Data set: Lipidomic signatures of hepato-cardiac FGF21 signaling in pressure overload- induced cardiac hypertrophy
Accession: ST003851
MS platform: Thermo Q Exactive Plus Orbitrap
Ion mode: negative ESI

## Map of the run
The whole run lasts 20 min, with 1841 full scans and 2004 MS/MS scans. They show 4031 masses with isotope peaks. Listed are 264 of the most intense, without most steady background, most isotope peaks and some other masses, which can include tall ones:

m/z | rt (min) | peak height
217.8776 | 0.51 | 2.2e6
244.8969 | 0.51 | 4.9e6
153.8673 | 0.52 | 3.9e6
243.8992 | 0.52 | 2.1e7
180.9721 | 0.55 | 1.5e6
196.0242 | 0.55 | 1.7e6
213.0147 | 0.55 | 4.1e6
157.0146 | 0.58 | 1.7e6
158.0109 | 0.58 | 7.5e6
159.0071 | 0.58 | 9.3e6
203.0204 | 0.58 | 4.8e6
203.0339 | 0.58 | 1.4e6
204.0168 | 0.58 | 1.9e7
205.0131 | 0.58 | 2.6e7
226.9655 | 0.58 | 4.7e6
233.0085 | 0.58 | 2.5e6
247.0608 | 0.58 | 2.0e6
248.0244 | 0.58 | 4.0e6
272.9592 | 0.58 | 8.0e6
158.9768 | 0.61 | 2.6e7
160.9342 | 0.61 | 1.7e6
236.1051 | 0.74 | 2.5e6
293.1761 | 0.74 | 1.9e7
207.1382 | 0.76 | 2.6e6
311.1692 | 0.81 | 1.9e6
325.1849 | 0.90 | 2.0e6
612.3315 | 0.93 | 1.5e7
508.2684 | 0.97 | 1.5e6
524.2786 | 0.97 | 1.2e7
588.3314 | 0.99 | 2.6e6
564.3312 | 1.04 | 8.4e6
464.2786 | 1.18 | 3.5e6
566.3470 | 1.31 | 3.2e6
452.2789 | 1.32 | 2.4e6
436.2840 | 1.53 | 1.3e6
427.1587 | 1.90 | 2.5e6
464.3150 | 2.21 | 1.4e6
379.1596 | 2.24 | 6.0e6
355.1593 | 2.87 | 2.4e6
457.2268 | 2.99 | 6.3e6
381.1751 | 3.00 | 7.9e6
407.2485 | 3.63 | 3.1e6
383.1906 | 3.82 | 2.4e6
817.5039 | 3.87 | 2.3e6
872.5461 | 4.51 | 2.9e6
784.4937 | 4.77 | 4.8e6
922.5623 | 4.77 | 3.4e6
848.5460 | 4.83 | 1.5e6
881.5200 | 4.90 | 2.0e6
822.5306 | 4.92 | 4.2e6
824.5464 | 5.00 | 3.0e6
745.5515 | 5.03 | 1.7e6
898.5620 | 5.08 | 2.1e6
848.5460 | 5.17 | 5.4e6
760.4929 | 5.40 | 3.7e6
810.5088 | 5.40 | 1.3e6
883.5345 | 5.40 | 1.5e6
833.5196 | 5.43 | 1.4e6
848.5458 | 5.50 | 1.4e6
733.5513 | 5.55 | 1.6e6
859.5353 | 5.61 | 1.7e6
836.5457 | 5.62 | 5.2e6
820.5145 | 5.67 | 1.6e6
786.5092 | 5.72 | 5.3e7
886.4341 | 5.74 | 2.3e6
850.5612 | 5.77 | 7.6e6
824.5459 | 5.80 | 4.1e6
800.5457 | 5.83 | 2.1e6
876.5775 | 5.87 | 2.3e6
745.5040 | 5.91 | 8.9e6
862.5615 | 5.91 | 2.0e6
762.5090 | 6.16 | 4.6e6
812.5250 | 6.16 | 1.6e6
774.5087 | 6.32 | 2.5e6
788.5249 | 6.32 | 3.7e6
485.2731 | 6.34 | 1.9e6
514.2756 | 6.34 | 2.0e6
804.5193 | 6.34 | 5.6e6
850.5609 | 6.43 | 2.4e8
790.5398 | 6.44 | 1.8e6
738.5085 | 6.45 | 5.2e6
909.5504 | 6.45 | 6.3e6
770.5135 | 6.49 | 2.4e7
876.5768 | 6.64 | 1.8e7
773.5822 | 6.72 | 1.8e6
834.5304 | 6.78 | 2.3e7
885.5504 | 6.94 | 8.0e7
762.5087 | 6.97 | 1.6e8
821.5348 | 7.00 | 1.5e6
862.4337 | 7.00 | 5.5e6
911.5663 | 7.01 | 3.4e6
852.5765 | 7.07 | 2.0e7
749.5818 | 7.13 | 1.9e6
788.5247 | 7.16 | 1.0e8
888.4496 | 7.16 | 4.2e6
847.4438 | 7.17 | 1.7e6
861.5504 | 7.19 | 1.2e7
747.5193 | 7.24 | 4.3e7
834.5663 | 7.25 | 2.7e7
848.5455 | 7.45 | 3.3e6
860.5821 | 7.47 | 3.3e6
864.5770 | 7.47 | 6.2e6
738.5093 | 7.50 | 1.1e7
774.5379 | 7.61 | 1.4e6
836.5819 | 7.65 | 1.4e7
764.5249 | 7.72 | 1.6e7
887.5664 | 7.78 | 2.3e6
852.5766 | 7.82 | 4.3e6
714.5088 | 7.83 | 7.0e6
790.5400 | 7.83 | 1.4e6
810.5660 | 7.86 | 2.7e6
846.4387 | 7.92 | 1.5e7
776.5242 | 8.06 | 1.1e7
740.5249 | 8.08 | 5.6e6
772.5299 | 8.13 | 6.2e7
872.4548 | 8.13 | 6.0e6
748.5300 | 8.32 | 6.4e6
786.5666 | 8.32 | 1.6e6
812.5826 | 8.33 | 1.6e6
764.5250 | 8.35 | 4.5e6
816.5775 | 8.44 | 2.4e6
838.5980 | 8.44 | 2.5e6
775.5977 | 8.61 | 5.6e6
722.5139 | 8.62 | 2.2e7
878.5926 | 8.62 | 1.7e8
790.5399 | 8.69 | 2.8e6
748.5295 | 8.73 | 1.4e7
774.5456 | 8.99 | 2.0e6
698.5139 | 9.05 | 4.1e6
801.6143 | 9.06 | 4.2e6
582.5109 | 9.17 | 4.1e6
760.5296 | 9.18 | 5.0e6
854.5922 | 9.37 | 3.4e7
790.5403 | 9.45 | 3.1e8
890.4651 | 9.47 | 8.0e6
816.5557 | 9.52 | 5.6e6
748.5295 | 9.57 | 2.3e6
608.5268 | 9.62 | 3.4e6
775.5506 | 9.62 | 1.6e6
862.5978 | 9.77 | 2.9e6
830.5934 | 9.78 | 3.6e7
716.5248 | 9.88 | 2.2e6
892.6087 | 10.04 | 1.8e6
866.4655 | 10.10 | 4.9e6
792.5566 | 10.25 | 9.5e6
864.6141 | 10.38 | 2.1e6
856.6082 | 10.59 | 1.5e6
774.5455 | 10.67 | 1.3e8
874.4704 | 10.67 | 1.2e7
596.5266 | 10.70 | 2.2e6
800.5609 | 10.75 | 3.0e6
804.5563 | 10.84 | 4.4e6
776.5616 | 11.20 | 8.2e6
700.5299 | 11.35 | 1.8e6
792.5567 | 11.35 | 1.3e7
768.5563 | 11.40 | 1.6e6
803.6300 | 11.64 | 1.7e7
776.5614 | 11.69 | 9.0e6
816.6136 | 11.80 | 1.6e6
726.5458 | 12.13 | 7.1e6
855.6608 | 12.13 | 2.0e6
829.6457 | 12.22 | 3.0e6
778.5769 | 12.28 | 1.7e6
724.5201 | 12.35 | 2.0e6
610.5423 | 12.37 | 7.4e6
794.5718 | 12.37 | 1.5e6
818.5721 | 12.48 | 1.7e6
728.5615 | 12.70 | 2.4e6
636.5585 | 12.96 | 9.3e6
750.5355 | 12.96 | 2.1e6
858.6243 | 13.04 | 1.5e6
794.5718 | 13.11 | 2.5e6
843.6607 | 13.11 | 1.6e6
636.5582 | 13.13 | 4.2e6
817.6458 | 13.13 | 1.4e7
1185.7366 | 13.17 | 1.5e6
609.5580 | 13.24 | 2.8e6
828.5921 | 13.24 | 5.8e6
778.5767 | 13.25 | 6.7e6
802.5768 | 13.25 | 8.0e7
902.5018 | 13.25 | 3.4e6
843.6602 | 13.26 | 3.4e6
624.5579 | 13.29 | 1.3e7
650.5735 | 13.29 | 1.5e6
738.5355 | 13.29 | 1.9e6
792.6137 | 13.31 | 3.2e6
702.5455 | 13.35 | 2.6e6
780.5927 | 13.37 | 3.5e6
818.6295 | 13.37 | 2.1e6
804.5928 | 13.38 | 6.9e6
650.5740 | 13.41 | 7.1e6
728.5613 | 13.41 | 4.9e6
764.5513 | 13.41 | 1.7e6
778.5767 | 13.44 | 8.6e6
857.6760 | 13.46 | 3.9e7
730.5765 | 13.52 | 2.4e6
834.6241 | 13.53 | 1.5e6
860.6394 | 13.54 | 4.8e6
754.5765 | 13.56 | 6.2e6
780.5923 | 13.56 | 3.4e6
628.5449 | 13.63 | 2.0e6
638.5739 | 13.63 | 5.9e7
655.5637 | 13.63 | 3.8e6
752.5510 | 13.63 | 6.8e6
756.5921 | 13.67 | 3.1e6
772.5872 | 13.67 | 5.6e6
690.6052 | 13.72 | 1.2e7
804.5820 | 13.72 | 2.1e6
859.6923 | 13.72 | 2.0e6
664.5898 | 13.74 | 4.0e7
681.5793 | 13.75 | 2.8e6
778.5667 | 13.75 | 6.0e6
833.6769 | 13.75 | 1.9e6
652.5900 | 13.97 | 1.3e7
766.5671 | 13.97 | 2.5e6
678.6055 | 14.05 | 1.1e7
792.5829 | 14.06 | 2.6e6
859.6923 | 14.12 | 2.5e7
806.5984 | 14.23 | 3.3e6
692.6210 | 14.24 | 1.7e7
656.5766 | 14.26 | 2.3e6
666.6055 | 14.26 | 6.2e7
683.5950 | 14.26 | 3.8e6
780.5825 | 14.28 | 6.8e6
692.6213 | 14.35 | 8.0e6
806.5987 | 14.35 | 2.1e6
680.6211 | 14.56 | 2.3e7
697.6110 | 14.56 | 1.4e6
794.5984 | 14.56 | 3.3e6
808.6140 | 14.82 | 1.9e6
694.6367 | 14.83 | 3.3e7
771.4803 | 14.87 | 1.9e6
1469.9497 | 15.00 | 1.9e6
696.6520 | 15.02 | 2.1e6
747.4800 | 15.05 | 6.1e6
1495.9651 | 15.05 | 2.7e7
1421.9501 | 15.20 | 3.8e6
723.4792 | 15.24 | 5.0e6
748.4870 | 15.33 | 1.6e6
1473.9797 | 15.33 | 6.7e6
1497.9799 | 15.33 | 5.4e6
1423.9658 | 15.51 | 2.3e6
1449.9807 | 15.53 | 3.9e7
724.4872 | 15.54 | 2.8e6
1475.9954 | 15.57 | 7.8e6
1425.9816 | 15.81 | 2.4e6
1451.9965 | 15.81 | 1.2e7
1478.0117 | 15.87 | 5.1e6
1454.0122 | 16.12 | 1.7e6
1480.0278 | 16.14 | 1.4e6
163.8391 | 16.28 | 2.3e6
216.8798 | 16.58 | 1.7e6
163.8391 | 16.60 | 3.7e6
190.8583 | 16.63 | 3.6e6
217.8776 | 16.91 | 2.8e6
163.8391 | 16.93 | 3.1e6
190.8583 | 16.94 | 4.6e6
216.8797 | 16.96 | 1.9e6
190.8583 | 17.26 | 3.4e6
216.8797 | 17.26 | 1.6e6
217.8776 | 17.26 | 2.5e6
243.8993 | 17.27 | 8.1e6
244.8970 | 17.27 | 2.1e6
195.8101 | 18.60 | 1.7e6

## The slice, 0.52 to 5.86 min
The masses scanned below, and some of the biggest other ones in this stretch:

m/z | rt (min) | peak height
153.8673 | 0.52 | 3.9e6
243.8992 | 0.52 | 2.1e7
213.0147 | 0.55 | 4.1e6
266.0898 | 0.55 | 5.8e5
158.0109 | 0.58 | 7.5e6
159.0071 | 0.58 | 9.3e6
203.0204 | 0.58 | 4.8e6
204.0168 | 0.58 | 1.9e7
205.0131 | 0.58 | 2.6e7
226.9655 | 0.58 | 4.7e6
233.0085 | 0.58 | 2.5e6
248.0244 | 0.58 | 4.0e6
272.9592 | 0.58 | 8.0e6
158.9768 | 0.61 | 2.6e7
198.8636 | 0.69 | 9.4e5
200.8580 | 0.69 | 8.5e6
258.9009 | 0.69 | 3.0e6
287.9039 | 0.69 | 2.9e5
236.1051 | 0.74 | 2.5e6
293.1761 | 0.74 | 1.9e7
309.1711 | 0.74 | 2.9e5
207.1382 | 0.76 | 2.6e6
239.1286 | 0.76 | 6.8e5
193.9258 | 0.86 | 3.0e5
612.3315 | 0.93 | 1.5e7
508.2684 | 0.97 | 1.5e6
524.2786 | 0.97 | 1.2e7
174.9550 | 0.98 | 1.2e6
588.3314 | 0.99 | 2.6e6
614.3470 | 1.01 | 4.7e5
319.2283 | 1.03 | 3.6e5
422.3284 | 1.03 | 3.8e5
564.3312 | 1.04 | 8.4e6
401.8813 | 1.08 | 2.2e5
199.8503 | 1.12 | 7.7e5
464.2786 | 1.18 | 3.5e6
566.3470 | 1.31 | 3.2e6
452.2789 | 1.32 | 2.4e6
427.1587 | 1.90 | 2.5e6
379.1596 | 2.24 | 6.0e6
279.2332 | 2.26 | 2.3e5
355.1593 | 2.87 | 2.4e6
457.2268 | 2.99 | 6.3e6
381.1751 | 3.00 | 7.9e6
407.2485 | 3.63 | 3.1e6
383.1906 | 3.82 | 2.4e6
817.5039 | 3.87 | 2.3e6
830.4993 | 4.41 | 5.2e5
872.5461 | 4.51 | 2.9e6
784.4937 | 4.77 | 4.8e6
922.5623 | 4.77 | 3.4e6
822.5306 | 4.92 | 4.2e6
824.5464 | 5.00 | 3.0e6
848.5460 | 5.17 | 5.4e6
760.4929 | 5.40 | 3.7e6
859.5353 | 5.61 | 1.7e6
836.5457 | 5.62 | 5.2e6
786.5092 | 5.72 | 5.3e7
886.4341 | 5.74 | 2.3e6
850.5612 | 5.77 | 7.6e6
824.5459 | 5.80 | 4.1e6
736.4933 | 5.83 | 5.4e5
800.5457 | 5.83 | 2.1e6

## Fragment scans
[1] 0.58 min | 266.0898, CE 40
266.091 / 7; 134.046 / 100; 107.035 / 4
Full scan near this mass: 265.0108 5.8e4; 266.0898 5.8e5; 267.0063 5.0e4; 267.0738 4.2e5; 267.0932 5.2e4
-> Assigned ions: 134.046 C4H8NO4-, 107.035 C3H7O4-. The ion is C10H12N5O4-. (p = 0.99).
Chance of each structure for C10H13N5O4 [M-H]-: Adenosine, Nc1ncnc2c1ncn2C1OC(CO)C(O)C1O 0.11; 2-(hydroxymethyl)-5-(2-imino-1H-purin-9-yl)oxolane-3,4-diol, N=c1nc2c(c[nH]1)ncn2C1OC(CO)C(O)C1O 0.07; Nc1nncc2c1ncn2C1OC(CO)C(O)C1O 0.04; none of these 0.78

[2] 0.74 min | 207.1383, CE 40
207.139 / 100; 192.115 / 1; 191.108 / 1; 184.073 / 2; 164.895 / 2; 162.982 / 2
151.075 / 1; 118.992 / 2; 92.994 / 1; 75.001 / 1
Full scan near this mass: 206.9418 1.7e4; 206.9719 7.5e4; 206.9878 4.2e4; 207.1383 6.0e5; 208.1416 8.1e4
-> Fragment formulas: 191.108 C12H15O2-, 151.075 C9H11O2-. Tentative composition C13H19O2-.

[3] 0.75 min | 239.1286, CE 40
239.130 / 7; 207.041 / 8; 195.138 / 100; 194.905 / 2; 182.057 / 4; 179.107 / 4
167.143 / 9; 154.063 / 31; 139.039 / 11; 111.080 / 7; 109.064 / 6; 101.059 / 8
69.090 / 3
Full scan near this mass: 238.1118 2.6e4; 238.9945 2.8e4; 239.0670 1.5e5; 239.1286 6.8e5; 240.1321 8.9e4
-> Likely formula C13H20O4 ([M-H]-, ion C13H19O4-). This scan alone may not settle the call. (p = 0.88)

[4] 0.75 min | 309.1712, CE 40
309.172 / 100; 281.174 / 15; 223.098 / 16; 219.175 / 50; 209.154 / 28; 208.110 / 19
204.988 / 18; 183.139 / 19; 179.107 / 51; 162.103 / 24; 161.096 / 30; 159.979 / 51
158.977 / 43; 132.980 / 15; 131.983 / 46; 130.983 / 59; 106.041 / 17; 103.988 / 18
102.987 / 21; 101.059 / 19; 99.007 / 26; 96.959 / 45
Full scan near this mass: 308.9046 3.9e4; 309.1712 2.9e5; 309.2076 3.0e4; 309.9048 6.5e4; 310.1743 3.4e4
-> Fragments: 219.175 C15H23O-, 209.154 C13H21O2-, 179.107 C11H15O2-. Tentative composition C17H25O5-. Much of the strong signal is not assigned to this ion.

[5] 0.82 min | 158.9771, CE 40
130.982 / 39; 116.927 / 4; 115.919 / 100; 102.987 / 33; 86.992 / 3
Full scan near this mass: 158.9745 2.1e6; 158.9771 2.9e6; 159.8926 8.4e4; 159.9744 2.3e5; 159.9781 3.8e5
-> Reads as inorganic or metal-containing ion. (p = 0.80)

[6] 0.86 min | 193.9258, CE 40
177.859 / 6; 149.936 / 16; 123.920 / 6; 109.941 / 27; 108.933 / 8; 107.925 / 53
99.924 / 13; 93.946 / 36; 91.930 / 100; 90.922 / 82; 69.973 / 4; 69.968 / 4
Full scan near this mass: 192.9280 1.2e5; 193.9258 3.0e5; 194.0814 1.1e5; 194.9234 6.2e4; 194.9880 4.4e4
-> Reads as inorganic or metal-containing ion. (p = 0.80)

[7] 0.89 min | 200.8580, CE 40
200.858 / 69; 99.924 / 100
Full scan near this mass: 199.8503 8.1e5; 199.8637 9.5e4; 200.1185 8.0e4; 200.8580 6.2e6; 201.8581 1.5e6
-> Reads as inorganic or metal-containing ion. (p = 0.80)

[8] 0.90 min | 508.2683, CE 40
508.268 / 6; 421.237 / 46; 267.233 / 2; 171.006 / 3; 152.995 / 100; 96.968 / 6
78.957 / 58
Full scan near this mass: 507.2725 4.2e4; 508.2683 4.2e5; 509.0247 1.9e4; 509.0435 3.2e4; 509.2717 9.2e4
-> Likely the lipid LPS 17:1 (C23H44NO9P, [M-H]-).

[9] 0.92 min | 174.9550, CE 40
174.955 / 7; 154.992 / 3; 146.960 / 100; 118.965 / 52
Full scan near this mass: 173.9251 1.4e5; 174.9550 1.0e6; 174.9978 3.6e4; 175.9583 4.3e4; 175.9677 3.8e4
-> Reads as inorganic or metal-containing ion. This scan alone may not settle the call. (p = 0.78)

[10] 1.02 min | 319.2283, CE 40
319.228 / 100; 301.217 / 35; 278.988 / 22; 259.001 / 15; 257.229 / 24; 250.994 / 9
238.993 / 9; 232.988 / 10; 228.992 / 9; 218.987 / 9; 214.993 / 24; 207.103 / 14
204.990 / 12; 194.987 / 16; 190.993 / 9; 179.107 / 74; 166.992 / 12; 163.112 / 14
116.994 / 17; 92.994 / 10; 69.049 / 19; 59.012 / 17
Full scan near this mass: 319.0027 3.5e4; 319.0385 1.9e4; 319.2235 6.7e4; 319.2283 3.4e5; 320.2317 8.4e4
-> Fragments: 301.217 C20H29O2-, 207.103 C12H15O3-, 179.107 C11H15O2-. Likely the lipid FA 20:4;O (C20H32O3, [M-H]-).

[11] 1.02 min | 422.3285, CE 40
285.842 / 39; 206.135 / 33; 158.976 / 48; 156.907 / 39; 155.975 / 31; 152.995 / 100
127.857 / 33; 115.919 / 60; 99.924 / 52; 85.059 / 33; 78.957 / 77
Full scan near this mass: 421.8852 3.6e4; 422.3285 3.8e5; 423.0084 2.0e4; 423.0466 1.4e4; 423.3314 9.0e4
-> Tentative composition C25H44NO4-. This scan alone may not settle the call. Much of the strong signal is not assigned to this ion.

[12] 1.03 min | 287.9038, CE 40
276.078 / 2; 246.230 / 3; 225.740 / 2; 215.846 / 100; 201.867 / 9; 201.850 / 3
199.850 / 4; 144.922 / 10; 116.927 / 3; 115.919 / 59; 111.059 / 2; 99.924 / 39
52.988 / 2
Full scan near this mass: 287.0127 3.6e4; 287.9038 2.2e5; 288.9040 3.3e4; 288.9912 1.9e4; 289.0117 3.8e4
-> Reads as inorganic or metal-containing ion. (p = 0.80)

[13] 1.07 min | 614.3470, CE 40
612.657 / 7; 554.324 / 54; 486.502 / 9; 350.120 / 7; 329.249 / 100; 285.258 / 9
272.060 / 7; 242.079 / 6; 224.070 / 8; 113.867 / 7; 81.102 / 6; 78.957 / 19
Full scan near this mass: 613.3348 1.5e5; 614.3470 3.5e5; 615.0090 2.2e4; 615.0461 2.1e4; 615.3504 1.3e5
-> Fragment formulas: 554.324 C29H49NO7P-, 329.249 C22H33O2-, 285.258 C21H33-, 224.070 C7H15NO5P-. LPC 22:5, C30H52NO7P, [M+HCOO]-; lysophosphatidylcholine by its class-specific fragments.

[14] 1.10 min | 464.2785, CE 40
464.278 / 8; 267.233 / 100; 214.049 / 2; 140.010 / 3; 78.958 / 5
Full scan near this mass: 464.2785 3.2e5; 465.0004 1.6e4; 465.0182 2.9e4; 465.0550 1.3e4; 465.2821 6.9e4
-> Likely the lipid LPE 17:1 (C22H44NO7P, [M-H]-). (p = 0.75)

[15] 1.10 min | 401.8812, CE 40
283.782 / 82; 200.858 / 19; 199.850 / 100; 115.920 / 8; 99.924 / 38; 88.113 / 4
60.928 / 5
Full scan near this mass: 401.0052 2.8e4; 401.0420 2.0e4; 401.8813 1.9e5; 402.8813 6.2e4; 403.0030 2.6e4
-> Reads as inorganic or metal-containing ion. (p = 0.80)

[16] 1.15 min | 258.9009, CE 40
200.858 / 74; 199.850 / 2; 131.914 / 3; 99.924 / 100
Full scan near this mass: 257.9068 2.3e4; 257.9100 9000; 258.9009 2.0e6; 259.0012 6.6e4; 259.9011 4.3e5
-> Reads as inorganic or metal-containing ion. (p = 0.80)

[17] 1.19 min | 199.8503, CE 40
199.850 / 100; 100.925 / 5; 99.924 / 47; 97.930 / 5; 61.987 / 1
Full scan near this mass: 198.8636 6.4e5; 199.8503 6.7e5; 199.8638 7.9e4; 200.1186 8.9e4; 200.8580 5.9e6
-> Reads as inorganic or metal-containing ion. (p = 0.80)

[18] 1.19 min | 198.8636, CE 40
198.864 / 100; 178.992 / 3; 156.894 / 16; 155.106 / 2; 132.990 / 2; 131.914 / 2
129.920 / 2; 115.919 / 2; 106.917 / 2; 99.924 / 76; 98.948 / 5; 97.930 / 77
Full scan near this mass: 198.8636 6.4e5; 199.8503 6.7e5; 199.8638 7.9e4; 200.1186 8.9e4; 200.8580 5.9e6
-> Reads as inorganic or metal-containing ion. (p = 0.80)

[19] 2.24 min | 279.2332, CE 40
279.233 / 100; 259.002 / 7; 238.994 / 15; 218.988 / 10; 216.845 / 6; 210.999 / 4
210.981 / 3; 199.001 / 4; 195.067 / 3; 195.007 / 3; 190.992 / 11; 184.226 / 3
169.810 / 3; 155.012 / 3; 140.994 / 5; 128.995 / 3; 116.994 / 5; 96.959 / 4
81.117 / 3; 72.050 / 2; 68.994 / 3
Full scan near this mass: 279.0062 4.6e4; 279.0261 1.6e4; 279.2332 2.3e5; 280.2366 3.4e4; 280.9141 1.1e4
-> Tentative composition C18H31O2-. This spectrum alone may not be enough to confirm it.

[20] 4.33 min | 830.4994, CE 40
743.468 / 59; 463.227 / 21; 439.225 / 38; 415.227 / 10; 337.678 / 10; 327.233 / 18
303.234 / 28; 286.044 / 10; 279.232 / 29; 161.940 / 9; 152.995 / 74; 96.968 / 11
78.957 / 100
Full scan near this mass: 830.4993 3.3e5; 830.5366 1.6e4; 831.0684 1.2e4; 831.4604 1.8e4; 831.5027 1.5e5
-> Fragments: 439.225 C23H36O6P-, 415.227 C28H31O3-, 327.233 C22H31O2-, 303.234 C20H31O2-, 279.232 C18H31O2-. PS 40:8, C46H74NO10P, [M-H]-; phosphatidylserine by its class-specific fragments.

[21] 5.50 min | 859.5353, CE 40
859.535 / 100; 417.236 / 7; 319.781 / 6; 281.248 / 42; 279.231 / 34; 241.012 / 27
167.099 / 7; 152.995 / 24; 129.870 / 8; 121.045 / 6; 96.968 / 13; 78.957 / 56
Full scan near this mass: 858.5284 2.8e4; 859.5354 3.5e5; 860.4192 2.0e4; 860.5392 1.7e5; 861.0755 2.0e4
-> Tentative composition C45H80O13P-. This spectrum alone may not be enough to confirm it.

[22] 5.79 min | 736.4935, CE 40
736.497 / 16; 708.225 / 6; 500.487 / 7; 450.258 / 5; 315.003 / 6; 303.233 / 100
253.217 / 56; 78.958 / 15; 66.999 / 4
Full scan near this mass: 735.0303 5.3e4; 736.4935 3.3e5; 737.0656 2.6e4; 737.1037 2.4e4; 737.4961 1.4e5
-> Fragment formulas: 303.233 C20H31O2-, 253.217 C16H29O2-. Likely formula C41H72NO8P ([M-H]-, ion C41H71NO8P-). (p = 0.98) Likely class: Glycerophospholipids.

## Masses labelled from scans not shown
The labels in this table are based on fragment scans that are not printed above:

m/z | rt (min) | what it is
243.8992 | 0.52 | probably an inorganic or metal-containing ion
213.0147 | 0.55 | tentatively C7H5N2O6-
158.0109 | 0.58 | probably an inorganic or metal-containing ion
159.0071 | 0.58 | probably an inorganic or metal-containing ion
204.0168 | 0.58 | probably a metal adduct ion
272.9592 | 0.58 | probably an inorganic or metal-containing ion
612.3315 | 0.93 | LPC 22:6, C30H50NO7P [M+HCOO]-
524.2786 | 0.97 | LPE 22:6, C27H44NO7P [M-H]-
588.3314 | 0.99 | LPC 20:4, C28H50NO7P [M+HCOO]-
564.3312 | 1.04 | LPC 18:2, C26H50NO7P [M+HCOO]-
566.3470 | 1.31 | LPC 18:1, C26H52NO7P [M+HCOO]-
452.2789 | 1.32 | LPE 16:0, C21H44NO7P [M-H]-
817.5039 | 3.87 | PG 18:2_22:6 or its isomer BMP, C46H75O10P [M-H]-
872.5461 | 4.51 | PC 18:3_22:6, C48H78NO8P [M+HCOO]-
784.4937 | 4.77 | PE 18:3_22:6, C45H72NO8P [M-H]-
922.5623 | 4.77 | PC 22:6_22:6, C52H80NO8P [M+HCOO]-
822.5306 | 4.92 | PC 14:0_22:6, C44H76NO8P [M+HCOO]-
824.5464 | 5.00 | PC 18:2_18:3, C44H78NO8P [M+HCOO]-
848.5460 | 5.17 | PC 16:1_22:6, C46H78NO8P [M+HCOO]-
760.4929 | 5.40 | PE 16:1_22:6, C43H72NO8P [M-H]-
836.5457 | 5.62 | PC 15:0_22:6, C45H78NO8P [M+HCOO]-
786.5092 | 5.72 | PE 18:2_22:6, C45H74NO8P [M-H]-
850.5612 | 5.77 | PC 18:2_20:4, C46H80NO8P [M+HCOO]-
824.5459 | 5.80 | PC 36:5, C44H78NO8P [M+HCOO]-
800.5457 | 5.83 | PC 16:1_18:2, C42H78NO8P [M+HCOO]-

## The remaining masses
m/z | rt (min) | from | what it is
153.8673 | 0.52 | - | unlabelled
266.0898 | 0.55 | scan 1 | C10H12N5O4-
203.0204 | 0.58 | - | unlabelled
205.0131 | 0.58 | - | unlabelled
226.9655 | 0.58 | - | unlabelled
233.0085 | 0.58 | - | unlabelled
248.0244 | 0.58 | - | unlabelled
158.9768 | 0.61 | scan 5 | probably an inorganic or metal-containing ion
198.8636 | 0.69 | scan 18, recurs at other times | probably an inorganic or metal-containing ion (perhaps background, or a peak's tail)
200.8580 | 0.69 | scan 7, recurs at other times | probably an inorganic or metal-containing ion (perhaps background, or a peak's tail)
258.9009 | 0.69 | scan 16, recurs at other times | probably an inorganic or metal-containing ion (perhaps background, or a peak's tail)
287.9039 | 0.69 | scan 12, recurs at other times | probably an inorganic or metal-containing ion (perhaps background, or a peak's tail)
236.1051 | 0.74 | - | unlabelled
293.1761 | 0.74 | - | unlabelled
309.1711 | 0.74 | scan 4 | tentatively C17H25O5- (the spectrum may be mixed)
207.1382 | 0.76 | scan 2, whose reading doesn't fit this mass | unlabelled
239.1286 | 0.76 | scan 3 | probably C13H20O4 [M-H]-
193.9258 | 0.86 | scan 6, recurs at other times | probably an inorganic or metal-containing ion (perhaps background, or a peak's tail)
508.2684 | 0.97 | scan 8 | likely LPS 17:1, C23H44NO9P [M-H]-
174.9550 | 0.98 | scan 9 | probably an inorganic or metal-containing ion
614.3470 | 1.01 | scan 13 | LPC 22:5, C30H52NO7P [M+HCOO]-
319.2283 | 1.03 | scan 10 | likely FA 20:4;O, C20H32O3 [M-H]-
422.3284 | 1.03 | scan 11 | tentatively C25H44NO4- (the spectrum may be mixed)
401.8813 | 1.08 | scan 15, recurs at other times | probably an inorganic or metal-containing ion (perhaps background, or a peak's tail)
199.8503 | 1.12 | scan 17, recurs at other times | probably an inorganic or metal-containing ion (perhaps background, or a peak's tail)
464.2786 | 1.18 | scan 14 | likely LPE 17:1, C22H44NO7P [M-H]-, often an added standard
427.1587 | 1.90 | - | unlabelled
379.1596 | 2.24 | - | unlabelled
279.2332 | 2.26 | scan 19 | tentatively C18H31O2-
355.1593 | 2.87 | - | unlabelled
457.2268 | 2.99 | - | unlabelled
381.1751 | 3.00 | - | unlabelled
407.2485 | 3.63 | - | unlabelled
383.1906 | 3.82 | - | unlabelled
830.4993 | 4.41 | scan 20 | PS 40:8, C46H74NO10P [M-H]-
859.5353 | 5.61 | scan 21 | tentatively C45H80O13P-
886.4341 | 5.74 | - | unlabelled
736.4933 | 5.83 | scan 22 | probably C41H72NO8P [M-H]-